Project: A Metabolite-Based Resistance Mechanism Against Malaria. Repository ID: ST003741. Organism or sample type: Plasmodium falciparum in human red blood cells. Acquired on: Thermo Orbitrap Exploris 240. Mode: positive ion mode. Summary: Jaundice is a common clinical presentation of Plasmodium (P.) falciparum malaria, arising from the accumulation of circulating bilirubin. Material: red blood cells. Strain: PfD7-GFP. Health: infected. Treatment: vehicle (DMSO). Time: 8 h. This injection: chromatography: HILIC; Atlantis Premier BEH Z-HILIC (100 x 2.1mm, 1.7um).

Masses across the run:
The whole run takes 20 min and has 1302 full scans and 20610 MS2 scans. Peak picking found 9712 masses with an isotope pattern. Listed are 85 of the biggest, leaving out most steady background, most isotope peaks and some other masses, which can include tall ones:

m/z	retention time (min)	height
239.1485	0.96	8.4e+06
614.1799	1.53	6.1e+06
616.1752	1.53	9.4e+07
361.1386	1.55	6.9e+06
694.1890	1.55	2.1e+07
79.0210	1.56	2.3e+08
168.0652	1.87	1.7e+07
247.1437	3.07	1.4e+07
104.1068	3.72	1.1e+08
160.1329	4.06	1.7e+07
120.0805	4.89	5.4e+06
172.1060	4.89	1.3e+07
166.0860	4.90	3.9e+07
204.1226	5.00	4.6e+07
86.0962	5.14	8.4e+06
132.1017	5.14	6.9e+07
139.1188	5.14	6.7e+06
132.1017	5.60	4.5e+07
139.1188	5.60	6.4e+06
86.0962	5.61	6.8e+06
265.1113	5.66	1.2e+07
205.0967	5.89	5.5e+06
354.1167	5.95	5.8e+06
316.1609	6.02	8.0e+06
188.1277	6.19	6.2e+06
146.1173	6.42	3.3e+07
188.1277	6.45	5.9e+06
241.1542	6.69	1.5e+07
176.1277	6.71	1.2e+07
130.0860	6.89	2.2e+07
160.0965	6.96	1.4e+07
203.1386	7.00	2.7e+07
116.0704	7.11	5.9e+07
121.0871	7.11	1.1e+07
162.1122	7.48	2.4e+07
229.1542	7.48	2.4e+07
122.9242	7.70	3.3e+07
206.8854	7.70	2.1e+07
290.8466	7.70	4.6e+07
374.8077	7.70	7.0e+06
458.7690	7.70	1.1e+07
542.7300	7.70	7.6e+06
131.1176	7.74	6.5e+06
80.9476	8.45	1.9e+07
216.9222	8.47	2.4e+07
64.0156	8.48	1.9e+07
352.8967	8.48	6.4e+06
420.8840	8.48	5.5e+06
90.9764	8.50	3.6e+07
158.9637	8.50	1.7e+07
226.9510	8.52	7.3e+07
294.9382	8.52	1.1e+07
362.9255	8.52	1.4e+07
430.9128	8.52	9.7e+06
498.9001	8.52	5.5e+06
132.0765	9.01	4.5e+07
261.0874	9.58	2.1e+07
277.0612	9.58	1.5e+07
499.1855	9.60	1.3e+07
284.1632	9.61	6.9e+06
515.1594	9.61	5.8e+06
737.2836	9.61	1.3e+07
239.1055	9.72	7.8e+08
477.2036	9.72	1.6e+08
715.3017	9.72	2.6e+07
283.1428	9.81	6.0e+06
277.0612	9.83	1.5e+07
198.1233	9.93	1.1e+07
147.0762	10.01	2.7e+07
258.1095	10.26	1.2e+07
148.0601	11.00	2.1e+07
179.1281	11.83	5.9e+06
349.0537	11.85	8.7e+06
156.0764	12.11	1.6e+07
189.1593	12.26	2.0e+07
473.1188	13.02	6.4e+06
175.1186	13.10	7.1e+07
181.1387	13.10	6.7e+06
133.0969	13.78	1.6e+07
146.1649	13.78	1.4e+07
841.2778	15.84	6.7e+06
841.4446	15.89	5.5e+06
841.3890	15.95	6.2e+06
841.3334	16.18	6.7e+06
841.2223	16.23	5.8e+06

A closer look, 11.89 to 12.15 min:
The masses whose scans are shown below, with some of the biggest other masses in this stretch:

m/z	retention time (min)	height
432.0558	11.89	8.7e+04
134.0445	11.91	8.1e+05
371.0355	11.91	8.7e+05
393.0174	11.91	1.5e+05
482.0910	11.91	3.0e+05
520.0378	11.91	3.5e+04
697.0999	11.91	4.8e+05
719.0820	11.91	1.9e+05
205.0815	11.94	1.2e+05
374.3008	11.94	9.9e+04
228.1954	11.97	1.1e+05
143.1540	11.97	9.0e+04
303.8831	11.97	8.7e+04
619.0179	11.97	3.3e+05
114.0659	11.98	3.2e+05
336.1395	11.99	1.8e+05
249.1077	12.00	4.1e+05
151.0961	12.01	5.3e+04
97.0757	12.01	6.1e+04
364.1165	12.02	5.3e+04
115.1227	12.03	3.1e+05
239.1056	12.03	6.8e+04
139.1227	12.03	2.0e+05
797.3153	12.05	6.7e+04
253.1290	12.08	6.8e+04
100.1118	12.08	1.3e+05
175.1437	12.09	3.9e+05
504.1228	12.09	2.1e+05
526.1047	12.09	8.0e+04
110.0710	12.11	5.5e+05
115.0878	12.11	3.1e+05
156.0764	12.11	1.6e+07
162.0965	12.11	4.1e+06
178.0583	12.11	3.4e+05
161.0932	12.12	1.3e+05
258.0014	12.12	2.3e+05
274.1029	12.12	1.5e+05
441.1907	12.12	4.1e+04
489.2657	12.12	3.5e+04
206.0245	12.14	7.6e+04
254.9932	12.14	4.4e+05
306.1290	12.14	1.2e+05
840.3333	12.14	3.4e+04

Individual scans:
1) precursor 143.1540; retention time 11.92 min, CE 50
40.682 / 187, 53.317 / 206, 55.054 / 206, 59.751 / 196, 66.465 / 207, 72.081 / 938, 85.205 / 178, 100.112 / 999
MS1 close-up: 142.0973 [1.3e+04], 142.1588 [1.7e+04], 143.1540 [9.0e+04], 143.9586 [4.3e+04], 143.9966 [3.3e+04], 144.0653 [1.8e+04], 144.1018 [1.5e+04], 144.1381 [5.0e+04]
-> Ion formula C8H19N2+; adduct and structure open. Estimated probability 1.00.
Fragment ions:
  55.054: C4H7+
  72.081: C4H10N+
  100.112: C6H14N+

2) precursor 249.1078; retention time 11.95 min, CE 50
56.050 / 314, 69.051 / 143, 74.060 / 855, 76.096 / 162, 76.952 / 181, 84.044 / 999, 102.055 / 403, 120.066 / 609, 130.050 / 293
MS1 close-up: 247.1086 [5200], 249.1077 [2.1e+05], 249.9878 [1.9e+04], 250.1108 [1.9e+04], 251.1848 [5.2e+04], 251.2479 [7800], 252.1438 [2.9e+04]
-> Likely gamma-glutamylthreonine, CC(O)C(NC(=O)CCC(N)C(=O)O)C(=O)O (C9H16N2O6, [M+H]+). Estimated probability 0.76. Likely class: Carboxylic acids and derivatives.
Fragment ions:
  56.050: C3H6N+
  74.060: C3H8NO+
  84.044: C4H6NO+
  102.055: C4H8NO2+ (piece *CCC(N)C(=O)O)
  120.066: C4H10NO3+ (piece *NC(C(=O)O)C(C)O)
  130.050: C5H8NO3+ (piece *C(=O)CCC(N)C(=O)O)
Ranked candidates for C9H16N2O6 [M+H]+:
  0.76 gamma-glutamylthreonine, CC(O)C(NC(=O)CCC(N)C(=O)O)C(=O)O
  0.24 other

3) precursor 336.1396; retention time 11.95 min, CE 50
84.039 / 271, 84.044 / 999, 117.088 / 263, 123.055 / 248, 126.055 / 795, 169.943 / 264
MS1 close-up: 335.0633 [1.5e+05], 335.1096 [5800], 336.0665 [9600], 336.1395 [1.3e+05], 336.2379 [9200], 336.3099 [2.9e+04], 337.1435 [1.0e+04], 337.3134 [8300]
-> [M+H]+ of C12H21N3O8; best candidate, uncertain: Aspartylglycosamine, CC(=O)NC1C(NC(=O)CC(N)C(=O)O)OC(CO)C(O)C1O. Estimated probability 0.54.
Fragment ions:
  84.044: C4H6NO+
  123.055: C6H7N2O+
  126.055: C6H8NO2+
Ranked candidates for C12H21N3O8 [M+H]+:
  0.54 Aspartylglycosamine, CC(=O)NC1C(NC(=O)CC(N)C(=O)O)OC(CO)C(O)C1O
  0.46 other

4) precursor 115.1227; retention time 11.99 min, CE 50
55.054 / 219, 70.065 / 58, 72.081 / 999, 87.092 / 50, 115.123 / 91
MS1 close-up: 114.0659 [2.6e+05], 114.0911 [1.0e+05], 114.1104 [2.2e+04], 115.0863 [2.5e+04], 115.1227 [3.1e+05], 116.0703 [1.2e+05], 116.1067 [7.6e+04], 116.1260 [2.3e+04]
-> Ion C6H15N2+, likely [M+H]+ of C6H14N2; structure open. Estimated probability 0.74.
Fragment ions:
  55.054: C4H7+
  70.065: C4H8N+
  72.081: C4H10N+
  87.092: C4H11N2+
  115.123: C6H15N2+ (precursor)
Ranked candidates for C6H14N2 [M+H]+:
  0.05 2,4,5-trimethylimidazolidine, CC1NC(C)C(C)N1
  0.04 2-methyl-1,3-diazepane, CC1NCCCCN1
  0.04 N'-ethenylbutane-1,4-diamine, C=CNCCCCN
  0.03 2-(aziridin-1-yl)-2-methylpropan-1-amine, CC(C)(CN)N1CC1
  0.84 other

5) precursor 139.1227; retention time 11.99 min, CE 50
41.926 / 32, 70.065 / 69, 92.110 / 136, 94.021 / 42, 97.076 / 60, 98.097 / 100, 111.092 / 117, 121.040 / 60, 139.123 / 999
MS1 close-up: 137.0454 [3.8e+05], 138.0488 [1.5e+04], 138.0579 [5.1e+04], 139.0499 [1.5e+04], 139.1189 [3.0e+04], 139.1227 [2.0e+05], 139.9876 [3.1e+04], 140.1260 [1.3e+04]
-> Ion formula C8H15N2+; adduct and structure open. Estimated probability 0.99.
Fragment ions:
  70.065: C4H8N+
  97.076: C5H9N2+
  98.097: C6H12N+
  111.092: C6H11N2+
  139.123: C8H15N2+ (precursor)

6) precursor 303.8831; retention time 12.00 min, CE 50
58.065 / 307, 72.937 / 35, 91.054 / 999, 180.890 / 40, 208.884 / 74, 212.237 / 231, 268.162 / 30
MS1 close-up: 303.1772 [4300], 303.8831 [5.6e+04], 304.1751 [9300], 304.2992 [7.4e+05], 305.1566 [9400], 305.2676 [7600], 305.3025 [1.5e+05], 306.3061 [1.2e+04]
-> Low-mass fragments fit 91.054 C7H7+, 58.065 C3H8N+. The spectrum may be mixed.

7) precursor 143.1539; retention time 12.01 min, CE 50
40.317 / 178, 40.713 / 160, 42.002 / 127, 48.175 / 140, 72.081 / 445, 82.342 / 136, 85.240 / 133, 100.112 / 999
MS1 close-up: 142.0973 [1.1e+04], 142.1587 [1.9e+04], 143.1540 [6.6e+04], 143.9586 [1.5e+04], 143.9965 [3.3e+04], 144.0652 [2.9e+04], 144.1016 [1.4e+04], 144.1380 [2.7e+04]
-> Ion C8H19N2+, likely [M+H]+ of C8H18N2; structure open. Estimated probability 0.82.
Fragment ions:
  72.081: C4H10N+
  100.112: C6H14N+

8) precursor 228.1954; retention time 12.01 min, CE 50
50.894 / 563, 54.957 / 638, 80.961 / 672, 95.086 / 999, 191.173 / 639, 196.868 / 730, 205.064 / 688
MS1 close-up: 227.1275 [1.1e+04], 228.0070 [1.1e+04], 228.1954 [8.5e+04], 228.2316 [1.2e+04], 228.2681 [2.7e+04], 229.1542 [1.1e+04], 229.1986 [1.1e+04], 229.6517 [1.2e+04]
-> Ion formula C13H26NO2+; adduct and structure open. Some main peaks are unassigned, so the spectrum may be mixed.

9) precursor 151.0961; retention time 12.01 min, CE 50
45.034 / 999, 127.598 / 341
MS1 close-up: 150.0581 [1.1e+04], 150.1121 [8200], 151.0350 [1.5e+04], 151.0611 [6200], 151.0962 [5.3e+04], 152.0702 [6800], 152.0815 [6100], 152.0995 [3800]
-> Likely Triethylene glycol, OCCOCCOCCO (C6H14O4, [M+H]+). Estimated probability 0.72. Likely class: Organooxygen compounds. A better scan would help confirm this.
Fragment ions:
  45.034: C2H5O+
Ranked candidates for C6H14O4 [M+H]+:
  0.72 Triethylene glycol, OCCOCCOCCO
  0.28 other

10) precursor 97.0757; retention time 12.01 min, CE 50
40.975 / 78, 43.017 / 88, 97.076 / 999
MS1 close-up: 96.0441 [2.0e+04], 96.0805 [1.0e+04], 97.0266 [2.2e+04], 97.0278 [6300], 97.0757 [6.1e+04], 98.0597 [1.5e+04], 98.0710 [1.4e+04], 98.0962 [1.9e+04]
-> Ion formula C5H9N2+; adduct and structure open. A better scan would help confirm this.

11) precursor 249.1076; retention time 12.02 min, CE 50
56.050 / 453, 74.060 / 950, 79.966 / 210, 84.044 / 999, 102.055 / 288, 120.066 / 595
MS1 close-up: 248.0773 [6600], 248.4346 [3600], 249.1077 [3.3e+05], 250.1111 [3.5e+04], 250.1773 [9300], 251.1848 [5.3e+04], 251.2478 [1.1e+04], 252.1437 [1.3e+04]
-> Likely gamma-glutamylthreonine, CC(O)C(NC(=O)CCC(N)C(=O)O)C(=O)O (C9H16N2O6, [M+H]+). Estimated probability 0.75. Likely class: Carboxylic acids and derivatives.
Fragment ions:
  56.050: C3H6N+
  74.060: C3H8NO+
  84.044: C4H6NO+
  102.055: C4H8NO2+ (piece *CCC(N)C(=O)O)
  120.066: C4H10NO3+ (piece *NC(C(=O)O)C(C)O)
Ranked candidates for C9H16N2O6 [M+H]+:
  0.75 gamma-glutamylthreonine, CC(O)C(NC(=O)CCC(N)C(=O)O)C(=O)O
  0.25 other

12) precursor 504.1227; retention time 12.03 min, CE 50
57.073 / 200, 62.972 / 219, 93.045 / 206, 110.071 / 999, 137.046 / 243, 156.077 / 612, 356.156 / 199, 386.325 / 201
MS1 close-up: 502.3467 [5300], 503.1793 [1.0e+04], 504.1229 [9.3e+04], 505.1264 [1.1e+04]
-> Low-mass fragments fit 137.046 C5H5N4O+, 110.071 C5H8N3+, 93.045 C5H5N2+. Ranked ion formulas (unconfirmed): C16H23N7O10P+ 0.26.

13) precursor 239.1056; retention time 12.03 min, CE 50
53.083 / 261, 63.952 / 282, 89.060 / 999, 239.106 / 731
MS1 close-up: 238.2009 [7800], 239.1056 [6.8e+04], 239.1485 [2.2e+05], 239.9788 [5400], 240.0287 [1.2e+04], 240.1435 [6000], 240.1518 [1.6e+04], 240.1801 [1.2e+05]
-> Tentative composition C8H19N2O4S+. Estimated probability 0.60. The spectrum may be mixed.
Fragment ions:
  89.060: C4H9O2+
  239.106: C8H19N2O4S+ (precursor)
Ranked candidates for C8H18N2O4S [M+H]+:
  0.13 4-(2-Hydroxyethyl)-1-piperazineethanesulfonic acid, O=S(=O)(O)CCN1CCN(CCO)CC1
  0.87 other

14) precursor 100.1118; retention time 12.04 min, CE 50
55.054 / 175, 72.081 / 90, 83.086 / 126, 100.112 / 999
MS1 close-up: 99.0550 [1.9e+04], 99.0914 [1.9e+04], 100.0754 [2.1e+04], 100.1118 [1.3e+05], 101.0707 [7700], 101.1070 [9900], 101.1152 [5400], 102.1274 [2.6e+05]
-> Ion C6H14N+, likely [M+H]+ of C6H13N; structure open. Estimated probability 0.88.
Fragment ions:
  55.054: C4H7+
  72.081: C4H10N+
  83.086: C6H11+
  100.112: C6H14N+ (precursor)
Ranked candidates for C6H13N [M+H]+:
  0.12 Cyclohexylamine, NC1CCCCC1
  0.04 2,2,3,3-tetramethylaziridine, CC1(C)NC1(C)C
  0.84 other

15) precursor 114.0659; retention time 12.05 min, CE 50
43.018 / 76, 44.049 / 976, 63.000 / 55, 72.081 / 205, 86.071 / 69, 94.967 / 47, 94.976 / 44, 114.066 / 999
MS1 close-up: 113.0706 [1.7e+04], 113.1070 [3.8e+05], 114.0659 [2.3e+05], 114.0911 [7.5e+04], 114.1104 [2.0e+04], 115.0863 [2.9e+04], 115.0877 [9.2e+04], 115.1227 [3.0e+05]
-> Likely Creatinine, CN1CC(=O)NC1=N (C4H7N3O, [M+H]+). Estimated probability 0.86. Likely class: Carboxylic acids and derivatives.
Fragment ions:
  43.018: C2H3O+
  44.049: C2H6N+
  86.071: C3H8N3+
  114.066: C4H8N3O+ (precursor)
Ranked candidates for C4H7N3O [M+H]+:
  0.86 Creatinine, CN1CC(=O)NC1=N
  0.14 other

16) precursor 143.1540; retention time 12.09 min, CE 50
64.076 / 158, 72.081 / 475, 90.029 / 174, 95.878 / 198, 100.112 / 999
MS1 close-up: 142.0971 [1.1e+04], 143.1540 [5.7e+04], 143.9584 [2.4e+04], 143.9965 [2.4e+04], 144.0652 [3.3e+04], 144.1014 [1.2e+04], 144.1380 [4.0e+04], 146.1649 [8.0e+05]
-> Ion C8H19N2+, likely [M+H]+ of C8H18N2; structure open. Estimated probability 0.83.
Fragment ions:
  72.081: C4H10N+
  100.112: C6H14N+

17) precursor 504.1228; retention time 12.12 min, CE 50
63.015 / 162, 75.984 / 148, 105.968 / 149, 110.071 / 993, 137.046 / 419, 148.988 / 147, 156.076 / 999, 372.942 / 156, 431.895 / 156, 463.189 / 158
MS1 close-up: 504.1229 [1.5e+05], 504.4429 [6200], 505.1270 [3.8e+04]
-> Formula C24H21F2N5O3 ([M+K]+), rings plus double bonds: 16. No structure assigned.
Fragment ions:
  105.968: C3HKNO+
  110.071: C5H8N3+
  156.076: C6H10N3O2+

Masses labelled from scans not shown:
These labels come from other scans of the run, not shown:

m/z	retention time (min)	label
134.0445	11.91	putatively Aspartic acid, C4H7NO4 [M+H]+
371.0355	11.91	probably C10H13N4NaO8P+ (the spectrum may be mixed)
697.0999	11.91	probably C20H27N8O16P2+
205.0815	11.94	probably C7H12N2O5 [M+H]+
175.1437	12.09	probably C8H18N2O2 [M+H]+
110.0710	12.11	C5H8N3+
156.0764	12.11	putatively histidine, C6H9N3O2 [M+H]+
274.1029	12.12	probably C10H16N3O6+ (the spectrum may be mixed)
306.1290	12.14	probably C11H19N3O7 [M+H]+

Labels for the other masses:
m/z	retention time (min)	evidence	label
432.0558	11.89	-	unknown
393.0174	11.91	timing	probably [M+2Na-H]+ of the molecule that gives 371.0355 (C10H13N4O8P)
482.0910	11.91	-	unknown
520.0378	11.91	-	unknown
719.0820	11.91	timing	probably [2M+Na]+ of the molecule that gives 371.0355 (C10H13N4O8P)
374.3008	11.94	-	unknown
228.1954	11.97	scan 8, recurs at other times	probably C13H26NO2+ (the spectrum may be mixed) (perhaps background, or a peak's tail)
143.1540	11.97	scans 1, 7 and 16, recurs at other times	probably C8H18N2 [M+H]+ (perhaps background, or a peak's tail)
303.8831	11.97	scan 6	unknown
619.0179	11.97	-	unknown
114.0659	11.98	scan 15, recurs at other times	likely Creatinine, C4H7N3O [M+H]+ (perhaps background, or a peak's tail)
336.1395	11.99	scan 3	tentatively Aspartylglycosamine, C12H21N3O8 [M+H]+
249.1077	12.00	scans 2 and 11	likely gamma-glutamylthreonine, C9H16N2O6 [M+H]+
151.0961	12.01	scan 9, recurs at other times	likely Triethylene glycol, C6H14O4 [M+H]+, usually a lab contaminant (perhaps background, or a peak's tail)
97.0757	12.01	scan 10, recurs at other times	probably C5H9N2+ (perhaps background, or a peak's tail)
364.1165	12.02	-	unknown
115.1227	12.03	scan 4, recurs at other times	probably C6H14N2 [M+H]+ (perhaps background, or a peak's tail)
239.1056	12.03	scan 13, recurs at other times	tentatively C8H19N2O4S+ (the spectrum may be mixed) (perhaps background, or a peak's tail)
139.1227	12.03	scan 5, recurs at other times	C8H15N2+ (perhaps background, or a peak's tail)
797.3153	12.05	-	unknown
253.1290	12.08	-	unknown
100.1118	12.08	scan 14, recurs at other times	probably C6H13N [M+H]+ (perhaps background, or a peak's tail)
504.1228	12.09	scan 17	probably C24H21F2N5O3 [M+K]+
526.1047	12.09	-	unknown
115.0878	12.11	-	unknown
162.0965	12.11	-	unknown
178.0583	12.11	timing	probably [M+Na]+ of the molecule that gives 156.0764 (putatively histidine)
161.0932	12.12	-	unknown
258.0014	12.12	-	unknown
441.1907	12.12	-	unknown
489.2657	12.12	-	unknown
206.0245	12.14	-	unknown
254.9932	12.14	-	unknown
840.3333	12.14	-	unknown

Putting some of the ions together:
- At 11.91 min, 3 masses probably come from one molecule, C10H13N4O8P: 371.0355 [M+Na]+, 393.0174 [M+2Na-H]+ and 719.0820 [2M+Na]+.
- At 12.11 min, 2 masses probably come from one molecule, putatively histidine (C6H9N3O2): 156.0764 [M+H]+ and 178.0583 [M+Na]+.